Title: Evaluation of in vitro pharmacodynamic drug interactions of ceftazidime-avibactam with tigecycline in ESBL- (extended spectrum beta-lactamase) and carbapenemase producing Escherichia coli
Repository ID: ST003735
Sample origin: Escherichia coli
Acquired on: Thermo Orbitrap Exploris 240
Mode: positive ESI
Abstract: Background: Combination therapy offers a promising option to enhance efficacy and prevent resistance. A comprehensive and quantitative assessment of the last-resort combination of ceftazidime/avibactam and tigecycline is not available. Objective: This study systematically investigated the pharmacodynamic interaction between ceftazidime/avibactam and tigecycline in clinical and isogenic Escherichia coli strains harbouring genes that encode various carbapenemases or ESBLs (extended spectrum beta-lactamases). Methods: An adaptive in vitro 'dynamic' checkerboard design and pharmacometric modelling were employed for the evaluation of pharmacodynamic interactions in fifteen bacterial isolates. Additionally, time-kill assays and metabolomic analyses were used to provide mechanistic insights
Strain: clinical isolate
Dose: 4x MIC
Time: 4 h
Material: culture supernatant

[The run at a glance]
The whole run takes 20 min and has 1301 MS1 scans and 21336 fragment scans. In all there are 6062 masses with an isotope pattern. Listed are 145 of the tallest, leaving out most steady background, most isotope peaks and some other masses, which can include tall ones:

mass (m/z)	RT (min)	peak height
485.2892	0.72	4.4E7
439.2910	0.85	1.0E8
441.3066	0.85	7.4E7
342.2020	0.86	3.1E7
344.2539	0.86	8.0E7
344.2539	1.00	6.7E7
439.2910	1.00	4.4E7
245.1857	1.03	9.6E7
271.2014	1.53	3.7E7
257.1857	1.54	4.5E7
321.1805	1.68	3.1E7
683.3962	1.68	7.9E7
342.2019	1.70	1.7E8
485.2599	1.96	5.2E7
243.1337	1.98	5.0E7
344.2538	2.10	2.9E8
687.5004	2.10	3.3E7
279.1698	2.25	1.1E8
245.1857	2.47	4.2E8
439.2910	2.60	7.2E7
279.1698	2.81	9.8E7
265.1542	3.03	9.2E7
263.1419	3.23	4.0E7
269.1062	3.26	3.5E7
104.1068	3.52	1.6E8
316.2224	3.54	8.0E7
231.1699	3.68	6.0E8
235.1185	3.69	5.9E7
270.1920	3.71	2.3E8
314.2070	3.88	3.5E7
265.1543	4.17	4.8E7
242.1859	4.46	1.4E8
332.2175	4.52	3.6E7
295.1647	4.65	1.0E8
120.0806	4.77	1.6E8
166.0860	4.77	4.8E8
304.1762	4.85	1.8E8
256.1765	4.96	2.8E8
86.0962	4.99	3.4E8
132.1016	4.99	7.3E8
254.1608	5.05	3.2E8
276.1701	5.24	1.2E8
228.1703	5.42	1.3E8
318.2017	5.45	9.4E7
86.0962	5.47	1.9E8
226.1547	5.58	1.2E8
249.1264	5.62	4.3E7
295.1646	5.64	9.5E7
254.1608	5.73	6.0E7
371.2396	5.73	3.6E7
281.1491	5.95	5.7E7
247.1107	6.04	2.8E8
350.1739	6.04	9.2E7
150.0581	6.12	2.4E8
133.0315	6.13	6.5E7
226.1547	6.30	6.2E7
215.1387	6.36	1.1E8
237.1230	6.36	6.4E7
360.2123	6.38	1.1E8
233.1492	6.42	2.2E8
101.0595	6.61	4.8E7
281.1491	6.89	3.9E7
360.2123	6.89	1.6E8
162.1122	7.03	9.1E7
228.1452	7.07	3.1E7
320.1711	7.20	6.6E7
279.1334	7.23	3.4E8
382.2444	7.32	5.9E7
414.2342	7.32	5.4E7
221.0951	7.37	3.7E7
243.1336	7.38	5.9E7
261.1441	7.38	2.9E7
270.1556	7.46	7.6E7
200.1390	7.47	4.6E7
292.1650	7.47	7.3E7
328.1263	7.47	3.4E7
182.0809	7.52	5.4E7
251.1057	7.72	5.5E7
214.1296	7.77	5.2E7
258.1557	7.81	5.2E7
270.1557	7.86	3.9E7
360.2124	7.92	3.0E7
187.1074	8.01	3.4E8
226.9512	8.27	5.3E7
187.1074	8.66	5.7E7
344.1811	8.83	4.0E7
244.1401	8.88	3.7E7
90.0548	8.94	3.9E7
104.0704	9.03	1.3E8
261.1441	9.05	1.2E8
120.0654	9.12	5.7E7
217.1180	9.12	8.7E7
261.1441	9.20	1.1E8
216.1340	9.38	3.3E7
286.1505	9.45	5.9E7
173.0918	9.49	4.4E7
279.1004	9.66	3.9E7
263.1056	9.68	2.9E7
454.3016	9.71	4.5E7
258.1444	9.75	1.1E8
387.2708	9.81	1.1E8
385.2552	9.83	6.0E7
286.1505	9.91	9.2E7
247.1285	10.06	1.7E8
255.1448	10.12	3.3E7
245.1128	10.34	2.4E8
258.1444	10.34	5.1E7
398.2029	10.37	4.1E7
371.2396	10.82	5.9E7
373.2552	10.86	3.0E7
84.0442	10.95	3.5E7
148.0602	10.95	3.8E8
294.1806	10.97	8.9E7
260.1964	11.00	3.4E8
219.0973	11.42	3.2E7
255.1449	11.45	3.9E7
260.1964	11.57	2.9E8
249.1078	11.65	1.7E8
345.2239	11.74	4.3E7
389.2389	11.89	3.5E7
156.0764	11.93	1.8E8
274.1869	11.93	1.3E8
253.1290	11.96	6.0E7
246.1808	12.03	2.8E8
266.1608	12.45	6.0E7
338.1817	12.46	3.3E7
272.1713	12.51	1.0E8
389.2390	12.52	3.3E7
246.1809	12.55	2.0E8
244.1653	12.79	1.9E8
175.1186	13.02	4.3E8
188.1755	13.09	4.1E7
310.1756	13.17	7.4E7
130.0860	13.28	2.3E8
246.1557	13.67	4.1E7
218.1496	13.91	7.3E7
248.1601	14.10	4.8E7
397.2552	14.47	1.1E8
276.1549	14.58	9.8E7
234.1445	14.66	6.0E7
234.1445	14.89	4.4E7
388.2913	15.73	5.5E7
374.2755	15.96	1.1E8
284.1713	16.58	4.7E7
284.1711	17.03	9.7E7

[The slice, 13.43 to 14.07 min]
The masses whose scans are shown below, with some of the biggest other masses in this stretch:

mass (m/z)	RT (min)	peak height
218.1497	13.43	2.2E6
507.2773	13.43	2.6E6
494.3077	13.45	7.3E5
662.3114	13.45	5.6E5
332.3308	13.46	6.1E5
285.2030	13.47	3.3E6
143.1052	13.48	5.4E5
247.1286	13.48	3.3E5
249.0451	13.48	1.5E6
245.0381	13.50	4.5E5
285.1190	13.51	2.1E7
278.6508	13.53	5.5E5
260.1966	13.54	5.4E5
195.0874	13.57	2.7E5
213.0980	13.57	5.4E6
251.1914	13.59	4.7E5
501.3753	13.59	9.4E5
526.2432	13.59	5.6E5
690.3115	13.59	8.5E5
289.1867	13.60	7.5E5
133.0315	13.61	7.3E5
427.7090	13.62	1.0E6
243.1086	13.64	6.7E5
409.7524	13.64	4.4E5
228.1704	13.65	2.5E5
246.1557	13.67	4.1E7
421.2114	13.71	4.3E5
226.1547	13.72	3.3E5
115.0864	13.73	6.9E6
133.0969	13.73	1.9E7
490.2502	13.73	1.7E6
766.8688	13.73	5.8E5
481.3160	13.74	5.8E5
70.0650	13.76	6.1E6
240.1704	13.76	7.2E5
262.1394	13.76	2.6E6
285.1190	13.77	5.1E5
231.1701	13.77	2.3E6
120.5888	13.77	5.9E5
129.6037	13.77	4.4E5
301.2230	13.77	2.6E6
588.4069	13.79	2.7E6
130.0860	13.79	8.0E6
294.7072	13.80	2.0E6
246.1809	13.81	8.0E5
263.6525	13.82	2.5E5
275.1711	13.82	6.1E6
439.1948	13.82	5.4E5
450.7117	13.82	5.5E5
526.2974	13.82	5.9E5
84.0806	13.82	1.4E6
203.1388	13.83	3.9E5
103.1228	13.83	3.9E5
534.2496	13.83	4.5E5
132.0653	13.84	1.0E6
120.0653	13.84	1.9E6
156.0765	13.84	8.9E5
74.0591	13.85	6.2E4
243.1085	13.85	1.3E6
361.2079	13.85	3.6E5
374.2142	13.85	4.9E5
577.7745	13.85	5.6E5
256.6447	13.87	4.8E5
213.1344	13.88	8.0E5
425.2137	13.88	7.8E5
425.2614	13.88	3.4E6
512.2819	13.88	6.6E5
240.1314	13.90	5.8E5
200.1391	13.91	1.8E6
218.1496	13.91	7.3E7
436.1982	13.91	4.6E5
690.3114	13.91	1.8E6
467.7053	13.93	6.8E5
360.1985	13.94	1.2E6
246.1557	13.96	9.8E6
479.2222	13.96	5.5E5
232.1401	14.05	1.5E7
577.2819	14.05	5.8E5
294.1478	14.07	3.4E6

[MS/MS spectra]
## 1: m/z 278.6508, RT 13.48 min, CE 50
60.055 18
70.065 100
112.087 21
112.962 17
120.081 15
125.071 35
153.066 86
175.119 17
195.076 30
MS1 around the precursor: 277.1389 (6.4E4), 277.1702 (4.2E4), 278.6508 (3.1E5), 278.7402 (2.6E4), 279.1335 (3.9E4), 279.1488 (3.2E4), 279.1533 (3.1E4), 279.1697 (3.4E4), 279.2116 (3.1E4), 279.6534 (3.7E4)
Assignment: Small ions: 70.065 C4H8N+. Possible markers: 70.065 (proline immonium).

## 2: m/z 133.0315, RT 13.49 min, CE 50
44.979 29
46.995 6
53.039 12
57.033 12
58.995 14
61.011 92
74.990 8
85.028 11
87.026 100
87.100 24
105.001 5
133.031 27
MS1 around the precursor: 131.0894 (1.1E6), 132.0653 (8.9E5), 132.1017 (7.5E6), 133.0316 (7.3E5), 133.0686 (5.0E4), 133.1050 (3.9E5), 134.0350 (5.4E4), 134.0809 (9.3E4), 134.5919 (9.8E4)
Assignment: Composition C5H9O2S+; not identified further.
Annotated peaks: 44.979 = CHS+ (loss of C4H8O2); 46.995 = CH3S+ (loss of C4H6O2); 53.039 = C4H5+ (loss of CH4O2S); 57.033 = C3H5O+ (loss of C2H4OS); 58.995 = C2H3S+ (loss of C3H6O2); 61.011 = C2H5S+ (loss of C3H4O2); 74.990 = C2H3OS+ (loss of C3H6O); 85.028 = C4H5O2+ (loss of CH4S); 87.026 = C4H7S+ (loss of CH2O2); 105.001 = C3H5O2S+ (loss of C2H4); 133.031 = precursor

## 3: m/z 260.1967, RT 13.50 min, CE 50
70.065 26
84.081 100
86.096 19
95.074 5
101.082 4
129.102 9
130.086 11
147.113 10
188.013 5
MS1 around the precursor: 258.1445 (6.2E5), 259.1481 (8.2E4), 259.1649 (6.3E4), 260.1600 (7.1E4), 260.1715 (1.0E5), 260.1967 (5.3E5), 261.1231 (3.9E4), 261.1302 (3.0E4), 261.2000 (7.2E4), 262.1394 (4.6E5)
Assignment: C12H26N3O3+; most likely C12H25N3O3 as [M+H]+. No structure assigned. Likely class: Carboxylic acids and derivatives.
Annotated peaks: 70.065 = C4H8N+; 84.081 = C5H10N+; 86.096 = C5H12N+; 129.102 = C6H13N2O+; 130.086 = C6H12NO2+; 147.113 = C6H15N2O2+

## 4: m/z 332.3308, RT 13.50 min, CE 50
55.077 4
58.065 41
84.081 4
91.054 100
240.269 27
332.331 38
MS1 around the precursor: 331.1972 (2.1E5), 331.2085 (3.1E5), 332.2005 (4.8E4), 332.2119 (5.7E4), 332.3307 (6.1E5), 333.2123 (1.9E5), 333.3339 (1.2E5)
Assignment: Composition C23H42N+; not identified further. Likely class: Benzene and substituted derivatives.
Annotated peaks: 58.065 = C3H8N+; 91.054 = C7H7+; 240.269 = C16H34N+ (loss of C7H8); 332.331 = precursor

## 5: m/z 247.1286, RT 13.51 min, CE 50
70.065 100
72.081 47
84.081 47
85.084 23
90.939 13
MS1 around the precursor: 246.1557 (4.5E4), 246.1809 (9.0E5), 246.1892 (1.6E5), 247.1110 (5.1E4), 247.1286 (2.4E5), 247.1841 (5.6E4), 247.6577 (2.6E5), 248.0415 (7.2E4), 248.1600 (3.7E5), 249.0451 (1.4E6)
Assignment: C10H19N2O5+; most likely C10H18N2O5 as [M+H]+. No structure assigned. Likely class: Carboxylic acids and derivatives.
Annotated peaks: 70.065 = C4H8N+; 72.081 = C4H10N+; 84.081 = C5H10N+

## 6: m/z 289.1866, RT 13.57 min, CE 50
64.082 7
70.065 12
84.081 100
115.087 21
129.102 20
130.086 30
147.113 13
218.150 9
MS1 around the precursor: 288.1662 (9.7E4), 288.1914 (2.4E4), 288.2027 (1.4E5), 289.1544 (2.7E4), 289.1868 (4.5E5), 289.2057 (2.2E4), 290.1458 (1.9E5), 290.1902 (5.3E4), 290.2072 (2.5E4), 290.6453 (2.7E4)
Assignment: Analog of alanylprolyllysine (CC(N)C(=O)N1CCCC1C(=O)NC(CCCCN)C(=O)O); mass difference -26.0157, -C2H2. Ion C12H25N4O4+, neutral C12H24N4O4. The formula is firmer than the structure.
Annotated peaks: 70.065 = C4H8N+; 84.081 = C5H10N+; 115.087 = C5H11N2O+; 129.102 = C6H13N2O+; 130.086 = C6H12NO2+; 147.113 = C6H15N2O2+; 218.150 = C9H20N3O3+ (loss of C3H5NO)

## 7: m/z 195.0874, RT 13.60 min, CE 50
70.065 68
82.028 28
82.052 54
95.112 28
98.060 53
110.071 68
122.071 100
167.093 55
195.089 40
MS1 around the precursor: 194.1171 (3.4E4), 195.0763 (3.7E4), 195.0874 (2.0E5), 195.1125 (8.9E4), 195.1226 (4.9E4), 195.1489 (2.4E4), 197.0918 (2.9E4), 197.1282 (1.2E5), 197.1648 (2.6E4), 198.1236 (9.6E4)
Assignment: [M+H]+ of C8H10N4O2; a weak lead is Cyclo(-Gly-His), O=C1CNC(=O)C(Cc2cnc[nH]2)N1 or something close to it. Likely class: Carboxylic acids and derivatives.
Annotated peaks: 70.065 = C4H8N+; 98.060 = C5H8NO+ (loss of C3H3N3O); 110.071 = C5H8N3+ (loss of C3H3NO2); 122.071 = C6H8N3+ (loss of C2H3NO2); 167.093 = C7H11N4O+ (loss of CO); 195.089 = precursor

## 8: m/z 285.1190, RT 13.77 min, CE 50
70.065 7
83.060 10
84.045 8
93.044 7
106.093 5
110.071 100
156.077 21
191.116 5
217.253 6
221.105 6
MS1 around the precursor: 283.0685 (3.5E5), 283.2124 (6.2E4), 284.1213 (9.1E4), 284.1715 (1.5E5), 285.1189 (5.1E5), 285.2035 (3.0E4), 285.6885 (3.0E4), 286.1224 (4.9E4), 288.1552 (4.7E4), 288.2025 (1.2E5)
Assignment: C11H17N4O5+; most likely C11H16N4O5 as [M+H]+. No structure assigned. Likely class: Carboxylic acids and derivatives.
Annotated peaks: 70.065 = C4H8N+; 83.060 = C4H7N2+; 84.045 = C4H6NO+; 93.044 = C5H5N2+; 110.071 = C5H8N3+; 156.077 = C6H10N3O2+
Structure candidates for C11H16N4O5 [M+H]+, most likely first: Glutamylhistidine, NC(CCC(=O)O)C(=O)NC(Cc1c[nH]cn1)C(=O)O, p=23%; something else, p=77%

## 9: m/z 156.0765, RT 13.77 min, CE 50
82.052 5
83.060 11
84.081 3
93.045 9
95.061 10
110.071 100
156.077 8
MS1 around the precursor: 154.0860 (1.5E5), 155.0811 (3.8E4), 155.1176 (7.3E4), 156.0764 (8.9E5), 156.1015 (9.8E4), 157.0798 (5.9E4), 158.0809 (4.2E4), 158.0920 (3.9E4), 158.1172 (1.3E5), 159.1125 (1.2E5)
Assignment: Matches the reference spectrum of histidine. Formula C6H9N3O2, ion [M+H]+, structure OC(=O)C(N)Cc1cnc[nH]1. Belongs to Carboxylic acids and derivatives.
Annotated peaks: 83.060 = C4H7N2+ (piece *Cc1cnc[nH]1); 93.045 = C5H5N2+ (loss of CH5NO2); 95.061 = C5H7N2+ (loss of CH3NO2); 110.071 = C5H8N3+ histidine immonium; 156.077 = precursor

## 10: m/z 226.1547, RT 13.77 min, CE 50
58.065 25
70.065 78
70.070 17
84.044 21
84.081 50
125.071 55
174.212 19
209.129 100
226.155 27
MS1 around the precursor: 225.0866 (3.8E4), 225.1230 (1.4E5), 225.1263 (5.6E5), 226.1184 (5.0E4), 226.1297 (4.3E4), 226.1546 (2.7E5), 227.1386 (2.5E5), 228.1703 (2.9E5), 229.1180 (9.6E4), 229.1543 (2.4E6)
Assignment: C11H20N3O2+; most likely C11H19N3O2 as [M+H]+. No structure assigned. Likely class: Carboxylic acids and derivatives.
Annotated peaks: 58.065 = C3H8N+; 70.065 = C4H8N+; 84.044 = C4H6NO+; 84.081 = C5H10N+; 125.071 = C6H9N2O+; 209.129 = C11H17N2O2+ (loss of NH3); 226.155 = precursor

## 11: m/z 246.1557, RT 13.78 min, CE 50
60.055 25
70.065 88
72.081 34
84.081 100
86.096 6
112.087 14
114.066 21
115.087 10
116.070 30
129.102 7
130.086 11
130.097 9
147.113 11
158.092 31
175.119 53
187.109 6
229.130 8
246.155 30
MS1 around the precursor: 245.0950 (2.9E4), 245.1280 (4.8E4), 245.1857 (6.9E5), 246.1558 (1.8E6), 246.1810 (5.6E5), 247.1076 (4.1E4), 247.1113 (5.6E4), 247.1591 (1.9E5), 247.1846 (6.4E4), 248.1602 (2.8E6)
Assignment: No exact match. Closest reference: Valylarginine, CC(C)C(N)C(=O)NC(CCCN=C(N)N)C(=O)O ([M+H]+ 274.1874), shifted by -28.0313 (-C2H4). Likely C9H19N5O3, observed as [M+H]+. The link is tentative.
Annotated peaks: 70.065 = C4H8N+; 72.081 = C4H10N+; 84.081 = C5H10N+; 86.096 = C5H12N+; 112.087 = C5H10N3+; 114.066 = C4H8N3O+; 115.087 = C5H11N2O+; 116.070 = C5H10NO2+; 129.102 = C6H13N2O+; 130.097 = C5H12N3O+; 158.092 = C6H12N3O2+ (loss of C3H8N2O); 175.119 = C6H15N4O2+ (loss of C3H5NO); 229.130 = C9H17N4O3+ (loss of NH3); 246.155 = precursor

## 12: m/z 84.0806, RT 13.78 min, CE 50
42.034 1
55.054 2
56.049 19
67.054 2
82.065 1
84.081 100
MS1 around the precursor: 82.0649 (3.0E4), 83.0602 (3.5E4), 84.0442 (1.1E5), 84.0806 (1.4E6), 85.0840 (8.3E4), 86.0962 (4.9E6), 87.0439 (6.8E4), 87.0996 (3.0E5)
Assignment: Composition C5H10N+; not identified further.
Annotated peaks: 42.034 = C2H4N+ (loss of C3H6); 55.054 = C4H7+ (loss of CH3N); 56.049 = C3H6N+ (loss of C2H4); 67.054 = C5H7+ (loss of NH3); 84.081 = precursor

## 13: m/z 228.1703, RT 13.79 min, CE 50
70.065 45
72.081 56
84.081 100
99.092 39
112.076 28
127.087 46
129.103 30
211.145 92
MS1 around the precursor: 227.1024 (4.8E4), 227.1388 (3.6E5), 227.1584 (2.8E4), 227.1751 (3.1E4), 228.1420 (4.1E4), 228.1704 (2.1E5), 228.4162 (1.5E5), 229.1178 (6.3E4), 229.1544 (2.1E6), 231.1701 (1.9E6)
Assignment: Composition C11H22N3O2+; not identified further.
Annotated peaks: 70.065 = C4H8N+; 72.081 = C4H10N+; 84.081 = C5H10N+; 99.092 = C5H11N2+; 112.076 = C6H10NO+; 127.087 = C6H11N2O+; 129.103 = C6H13N2O+ (loss of C5H9NO); 211.145 = C11H19N2O2+ (loss of NH3)

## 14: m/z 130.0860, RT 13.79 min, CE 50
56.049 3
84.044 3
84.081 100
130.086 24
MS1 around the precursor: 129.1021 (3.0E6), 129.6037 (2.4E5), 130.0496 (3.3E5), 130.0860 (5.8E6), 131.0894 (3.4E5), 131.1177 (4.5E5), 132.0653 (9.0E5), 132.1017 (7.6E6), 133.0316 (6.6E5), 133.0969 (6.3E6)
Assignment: Composition C6H12NO2+; not identified further. Likely class: Carboxylic acids and derivatives. Possibly formed in the source.
Annotated peaks: 84.081 = C5H10N+ (loss of CH2O2); 130.086 = precursor

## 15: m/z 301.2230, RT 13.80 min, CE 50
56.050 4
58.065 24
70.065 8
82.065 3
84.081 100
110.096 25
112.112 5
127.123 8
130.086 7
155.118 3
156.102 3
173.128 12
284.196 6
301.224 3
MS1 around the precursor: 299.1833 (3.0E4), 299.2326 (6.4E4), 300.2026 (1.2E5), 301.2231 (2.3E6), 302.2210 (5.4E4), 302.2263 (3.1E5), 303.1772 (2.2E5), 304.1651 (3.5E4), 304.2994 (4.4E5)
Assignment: C14H29N4O3+; most likely C14H28N4O3 as [M+H]+. No structure assigned. Likely class: Carboxylic acids and derivatives.
Annotated peaks: 56.050 = C3H6N+; 58.065 = C3H8N+; 70.065 = C4H8N+; 84.081 = C5H10N+; 110.096 = C7H12N+; 112.112 = C7H14N+; 127.123 = C7H15N2+; 130.086 = C6H12NO2+; 173.128 = C8H17N2O2+; 284.196 = C14H26N3O3+ (loss of NH3); 301.224 = precursor

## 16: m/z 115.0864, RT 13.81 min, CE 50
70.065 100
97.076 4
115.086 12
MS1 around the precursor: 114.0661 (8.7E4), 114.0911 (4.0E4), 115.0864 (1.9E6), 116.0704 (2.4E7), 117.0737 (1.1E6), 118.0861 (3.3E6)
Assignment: Composition C5H11N2O+; not identified further. Likely class: Carboxylic acids and derivatives.
Annotated peaks: 70.065 = C4H8N+ (loss of CH3NO); 97.076 = C5H9N2+ (loss of H2O); 115.086 = precursor
Structure candidates, most likely first: 3-aminopiperidin-2-one, NC1CCCNC1=O as [M+H]+, p=11%; Ornithine, NCCCC(N)C(=O)O as [M+H-H2O]+, p=11%; prolinamide, NC(=O)C1CCCN1 as [M+H]+, p=4%; something else, p=74%

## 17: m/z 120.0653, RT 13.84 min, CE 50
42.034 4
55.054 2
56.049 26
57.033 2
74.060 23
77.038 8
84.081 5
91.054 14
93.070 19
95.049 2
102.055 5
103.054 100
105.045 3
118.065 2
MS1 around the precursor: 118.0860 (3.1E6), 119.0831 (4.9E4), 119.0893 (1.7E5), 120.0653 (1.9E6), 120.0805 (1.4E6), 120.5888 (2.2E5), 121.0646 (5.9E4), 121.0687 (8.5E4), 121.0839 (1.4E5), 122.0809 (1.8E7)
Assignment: Composition C4H10NO3+; not identified further.

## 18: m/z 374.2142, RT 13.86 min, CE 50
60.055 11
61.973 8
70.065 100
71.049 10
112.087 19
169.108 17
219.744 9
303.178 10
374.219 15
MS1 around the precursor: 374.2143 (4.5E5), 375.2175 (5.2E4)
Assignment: C14H28N7O5+; most likely C14H27N7O5 as [M+H]+. No structure assigned. A better scan would help confirm this.
Annotated peaks: 70.065 = C4H8N+; 71.049 = C4H7O+; 112.087 = C5H10N3+; 169.108 = C7H13N4O+; 303.178 = C11H23N6O4+ (loss of C3H5NO)

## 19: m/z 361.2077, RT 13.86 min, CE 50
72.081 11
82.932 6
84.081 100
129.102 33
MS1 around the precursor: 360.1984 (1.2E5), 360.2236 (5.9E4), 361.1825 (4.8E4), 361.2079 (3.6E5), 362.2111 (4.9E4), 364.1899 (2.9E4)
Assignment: [M+H]+ of C15H28N4O6; a weak lead is Lys-Val-Asp, CC(C)C(NC(=O)C(N)CCCCN)C(=O)NC(CC(=O)O)C(=O)O or something close to it.
Annotated peaks: 72.081 = C4H10N+; 84.081 = C5H10N+; 129.102 = C6H13N2O+
Structure candidates for C15H28N4O6 [M+H]+, most likely first: Lys-Val-Asp, CC(C)C(NC(=O)C(N)CCCCN)C(=O)NC(CC(=O)O)C(=O)O, p=31%; something else, p=69%

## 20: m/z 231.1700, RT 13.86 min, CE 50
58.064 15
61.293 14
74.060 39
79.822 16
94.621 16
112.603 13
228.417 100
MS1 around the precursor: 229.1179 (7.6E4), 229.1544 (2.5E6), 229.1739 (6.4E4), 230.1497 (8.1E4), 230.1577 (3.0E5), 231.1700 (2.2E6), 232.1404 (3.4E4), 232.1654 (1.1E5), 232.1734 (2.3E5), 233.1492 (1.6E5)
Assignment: Composition C11H23N2O3+; not identified further. A better scan would help confirm this. Some main peaks are unassigned, so the spectrum may be mixed.

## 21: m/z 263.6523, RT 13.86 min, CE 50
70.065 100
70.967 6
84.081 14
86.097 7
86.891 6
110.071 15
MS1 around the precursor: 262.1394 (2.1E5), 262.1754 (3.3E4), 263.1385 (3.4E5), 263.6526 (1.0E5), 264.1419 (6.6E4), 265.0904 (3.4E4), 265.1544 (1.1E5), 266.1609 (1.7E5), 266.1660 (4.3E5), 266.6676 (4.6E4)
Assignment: No confident match or formula.

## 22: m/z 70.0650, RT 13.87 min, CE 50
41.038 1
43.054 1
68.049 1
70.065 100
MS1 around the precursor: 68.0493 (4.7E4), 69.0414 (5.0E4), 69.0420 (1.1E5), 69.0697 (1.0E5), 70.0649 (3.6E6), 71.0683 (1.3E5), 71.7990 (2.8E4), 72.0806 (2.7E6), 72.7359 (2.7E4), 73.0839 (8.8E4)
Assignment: Composition C4H8N+; not identified further.
Annotated peaks: 41.038 = C3H5+ (loss of CH3N); 43.054 = C3H7+ (loss of HCN); 70.065 = precursor

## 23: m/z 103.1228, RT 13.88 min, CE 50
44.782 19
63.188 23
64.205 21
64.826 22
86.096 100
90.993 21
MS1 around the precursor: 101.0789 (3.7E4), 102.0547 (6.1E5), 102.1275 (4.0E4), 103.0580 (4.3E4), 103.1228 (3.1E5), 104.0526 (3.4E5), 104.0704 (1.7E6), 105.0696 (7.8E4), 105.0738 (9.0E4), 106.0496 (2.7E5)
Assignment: Composition C5H15N2+; not identified further. A better scan would help confirm this.

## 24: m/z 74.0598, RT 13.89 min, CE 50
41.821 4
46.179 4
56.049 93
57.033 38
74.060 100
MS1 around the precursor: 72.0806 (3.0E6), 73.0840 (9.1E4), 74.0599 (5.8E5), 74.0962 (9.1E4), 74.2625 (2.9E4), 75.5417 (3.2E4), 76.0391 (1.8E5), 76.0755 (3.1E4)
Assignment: C3H8NO+; most likely C3H7NO as [M+H]+. No structure assigned.
Annotated peaks: 56.049 = C3H6N+ (loss of H2O); 57.033 = C3H5O+ (loss of NH3); 74.060 = precursor
Structure candidates for C3H7NO [M+H]+, most likely first: Aminoacetone, CC(=O)CN, p=39%; Propanamide, CCC(N)=O, p=9%; 2-aminoprop-2-en-1-ol, C=C(N)CO, p=3%; something else, p=49%

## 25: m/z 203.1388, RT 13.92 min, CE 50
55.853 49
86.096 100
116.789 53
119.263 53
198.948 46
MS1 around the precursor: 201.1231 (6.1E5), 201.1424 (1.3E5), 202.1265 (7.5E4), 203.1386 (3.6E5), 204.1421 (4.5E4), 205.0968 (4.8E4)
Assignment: Composition C9H19N2O3+; not identified further. A better scan would help confirm this. Some main peaks are unassigned, so the spectrum may be mixed.

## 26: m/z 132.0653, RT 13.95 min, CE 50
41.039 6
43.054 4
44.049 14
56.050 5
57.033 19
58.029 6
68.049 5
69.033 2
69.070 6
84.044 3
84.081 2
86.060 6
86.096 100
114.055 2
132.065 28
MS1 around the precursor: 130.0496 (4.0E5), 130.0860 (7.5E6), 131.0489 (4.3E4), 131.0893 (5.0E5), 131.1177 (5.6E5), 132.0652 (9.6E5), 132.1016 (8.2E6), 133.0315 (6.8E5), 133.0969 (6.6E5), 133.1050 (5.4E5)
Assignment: Composition C5H10NO3+; not identified further. Some main peaks are unassigned, so the spectrum may be mixed. The spectrum may be mixed.

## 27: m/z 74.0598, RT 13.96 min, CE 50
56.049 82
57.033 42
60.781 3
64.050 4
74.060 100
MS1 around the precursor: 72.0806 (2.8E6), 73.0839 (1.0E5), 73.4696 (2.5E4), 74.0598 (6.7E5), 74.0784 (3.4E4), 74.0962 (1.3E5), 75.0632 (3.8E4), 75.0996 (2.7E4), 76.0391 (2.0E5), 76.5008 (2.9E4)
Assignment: Composition C3H8NO+; not identified further.
Annotated peaks: 56.049 = C3H6N+ (loss of H2O); 57.033 = C3H5O+ (loss of NH3); 74.060 = precursor
Structure candidates for C3H7NO [M+H]+, most likely first: N-Methylacetamide, CNC(C)=O, p=13%; 2-aminoprop-2-en-1-ol, C=C(N)CO, p=12%; Propanamide, CCC(N)=O, p=12%; Aminoacetone, CC(=O)CN, p=9%; 3-aminoprop-2-en-1-ol, NC=CCO, p=6%; something else, p=48%

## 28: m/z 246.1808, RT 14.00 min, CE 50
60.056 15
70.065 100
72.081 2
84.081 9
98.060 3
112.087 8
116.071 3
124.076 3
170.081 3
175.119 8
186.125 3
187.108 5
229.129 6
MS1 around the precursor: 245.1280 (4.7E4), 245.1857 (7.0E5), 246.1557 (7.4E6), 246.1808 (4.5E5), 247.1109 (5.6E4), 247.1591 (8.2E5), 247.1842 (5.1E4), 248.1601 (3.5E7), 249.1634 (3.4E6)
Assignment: Composition C11H24N3O3+; not identified further. Likely class: Carboxylic acids and derivatives.
Annotated peaks: 70.065 = C4H8N+; 84.081 = C5H10N+; 112.087 = C5H10N3+; 187.108 = C8H15N2O3+ (loss of C3H9N)

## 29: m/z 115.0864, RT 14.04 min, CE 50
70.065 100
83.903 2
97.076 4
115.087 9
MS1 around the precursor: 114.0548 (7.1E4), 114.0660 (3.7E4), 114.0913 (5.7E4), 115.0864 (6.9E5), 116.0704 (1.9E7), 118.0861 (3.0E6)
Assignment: Composition C5H11N2O+; not identified further. Likely class: Carboxylic acids and derivatives.
Annotated peaks: 70.065 = C4H8N+ (loss of CH3NO); 115.087 = precursor
Structure candidates, most likely first: 3-aminopiperidin-2-one, NC1CCCNC1=O as [M+H]+, p=14%; Ornithine, NCCCC(N)C(=O)O as [M+H-H2O]+, p=14%; prolinamide, NC(=O)C1CCCN1 as [M+H]+, p=7%; something else, p=65%

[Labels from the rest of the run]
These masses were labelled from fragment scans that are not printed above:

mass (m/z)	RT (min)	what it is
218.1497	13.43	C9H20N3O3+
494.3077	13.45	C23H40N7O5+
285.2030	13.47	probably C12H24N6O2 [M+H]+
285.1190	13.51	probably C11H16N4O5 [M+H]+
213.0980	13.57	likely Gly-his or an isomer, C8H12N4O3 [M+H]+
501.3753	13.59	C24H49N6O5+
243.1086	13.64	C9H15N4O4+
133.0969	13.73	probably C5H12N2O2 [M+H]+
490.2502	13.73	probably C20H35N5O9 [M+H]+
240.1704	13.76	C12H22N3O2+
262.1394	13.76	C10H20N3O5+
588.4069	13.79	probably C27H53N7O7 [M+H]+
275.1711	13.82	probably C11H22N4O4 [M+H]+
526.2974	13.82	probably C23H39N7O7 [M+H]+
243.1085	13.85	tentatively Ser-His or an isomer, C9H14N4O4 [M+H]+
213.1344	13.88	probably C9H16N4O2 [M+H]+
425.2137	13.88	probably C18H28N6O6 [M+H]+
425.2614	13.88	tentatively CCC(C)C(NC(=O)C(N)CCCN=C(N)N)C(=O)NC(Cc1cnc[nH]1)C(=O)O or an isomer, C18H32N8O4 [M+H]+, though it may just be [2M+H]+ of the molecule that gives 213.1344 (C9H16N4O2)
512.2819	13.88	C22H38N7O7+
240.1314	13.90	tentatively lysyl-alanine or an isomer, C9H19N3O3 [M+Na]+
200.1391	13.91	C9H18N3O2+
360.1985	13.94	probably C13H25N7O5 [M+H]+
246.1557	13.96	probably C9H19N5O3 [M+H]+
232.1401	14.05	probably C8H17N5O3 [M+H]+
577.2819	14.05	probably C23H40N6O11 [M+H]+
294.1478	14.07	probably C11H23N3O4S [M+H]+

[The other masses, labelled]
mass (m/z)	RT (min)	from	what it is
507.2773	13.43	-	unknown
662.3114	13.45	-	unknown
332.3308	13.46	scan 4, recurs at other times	C23H42N+ (perhaps background, or a peak's tail)
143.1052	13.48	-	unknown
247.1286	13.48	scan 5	probably C10H18N2O5 [M+H]+
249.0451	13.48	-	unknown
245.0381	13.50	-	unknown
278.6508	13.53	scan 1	unknown
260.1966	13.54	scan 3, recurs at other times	probably C12H25N3O3 [M+H]+ (perhaps background, or a peak's tail)
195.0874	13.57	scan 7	tentatively Cyclo(-Gly-His) or an isomer, C8H10N4O2 [M+H]+
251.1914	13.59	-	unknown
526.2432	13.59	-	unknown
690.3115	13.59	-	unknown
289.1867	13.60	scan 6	C12H25N4O4+
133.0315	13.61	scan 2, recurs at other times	C5H9O2S+ (perhaps background, or a peak's tail)
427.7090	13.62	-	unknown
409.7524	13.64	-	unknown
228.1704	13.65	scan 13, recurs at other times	C11H22N3O2+ (perhaps background, or a peak's tail)
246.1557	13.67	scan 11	probably C9H19N5O3 [M+H]+
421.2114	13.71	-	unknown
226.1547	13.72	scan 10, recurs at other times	probably C11H19N3O2 [M+H]+ (perhaps background, or a peak's tail)
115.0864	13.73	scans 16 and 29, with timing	probably [M+H-H2O]+ of the molecule that gives 133.0969 (C5H12N2O2)
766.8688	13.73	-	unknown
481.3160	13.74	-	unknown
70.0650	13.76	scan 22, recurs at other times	C4H8N+ (perhaps background, or a peak's tail)
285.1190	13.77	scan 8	probably C11H16N4O5 [M+H]+
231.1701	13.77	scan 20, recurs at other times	probably C11H23N2O3+ (the spectrum may be mixed) (perhaps background, or a peak's tail)
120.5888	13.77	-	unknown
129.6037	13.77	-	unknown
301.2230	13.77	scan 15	probably C14H28N4O3 [M+H]+
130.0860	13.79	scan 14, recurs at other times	C6H12NO2+ (perhaps background, or a peak's tail)
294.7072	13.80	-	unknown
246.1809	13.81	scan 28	C11H24N3O3+
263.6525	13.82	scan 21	unknown
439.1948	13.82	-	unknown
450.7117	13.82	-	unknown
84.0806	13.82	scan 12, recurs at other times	C5H10N+ (perhaps background, or a peak's tail)
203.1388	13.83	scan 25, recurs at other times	probably C9H19N2O3+ (the spectrum may be mixed) (perhaps background, or a peak's tail)
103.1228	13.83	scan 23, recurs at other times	probably C5H15N2+ (perhaps background, or a peak's tail)
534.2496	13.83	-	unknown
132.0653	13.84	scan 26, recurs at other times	probably C5H10NO3+ (the spectrum may be mixed) (perhaps background, or a peak's tail)
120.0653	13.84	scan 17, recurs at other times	probably C4H10NO3+ (perhaps background, or a peak's tail)
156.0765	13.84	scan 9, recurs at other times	putatively histidine, C6H9N3O2 [M+H]+ (perhaps background, or a peak's tail)
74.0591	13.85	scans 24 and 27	probably C3H7NO [M+H]+
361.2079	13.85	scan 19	tentatively Lys-Val-Asp or an isomer, C15H28N4O6 [M+H]+
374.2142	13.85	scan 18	probably C14H27N7O5 [M+H]+
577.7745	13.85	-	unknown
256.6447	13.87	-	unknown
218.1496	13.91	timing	probably [M+H]+ of the molecule that gives 240.1314 (tentatively lysyl-alanine or an isomer)
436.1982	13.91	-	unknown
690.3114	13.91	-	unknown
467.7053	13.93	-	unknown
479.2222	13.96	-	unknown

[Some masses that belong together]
- At 13.73 min, 2 masses probably come from one molecule, C5H12N2O2: 133.0969 [M+H]+ and 115.0864 [M+H-H2O]+.
- At 13.90 min, 2 masses probably come from one molecule, tentatively lysyl-alanine or an isomer (C9H19N3O3): 240.1314 [M+Na]+ and 218.1496 [M+H]+.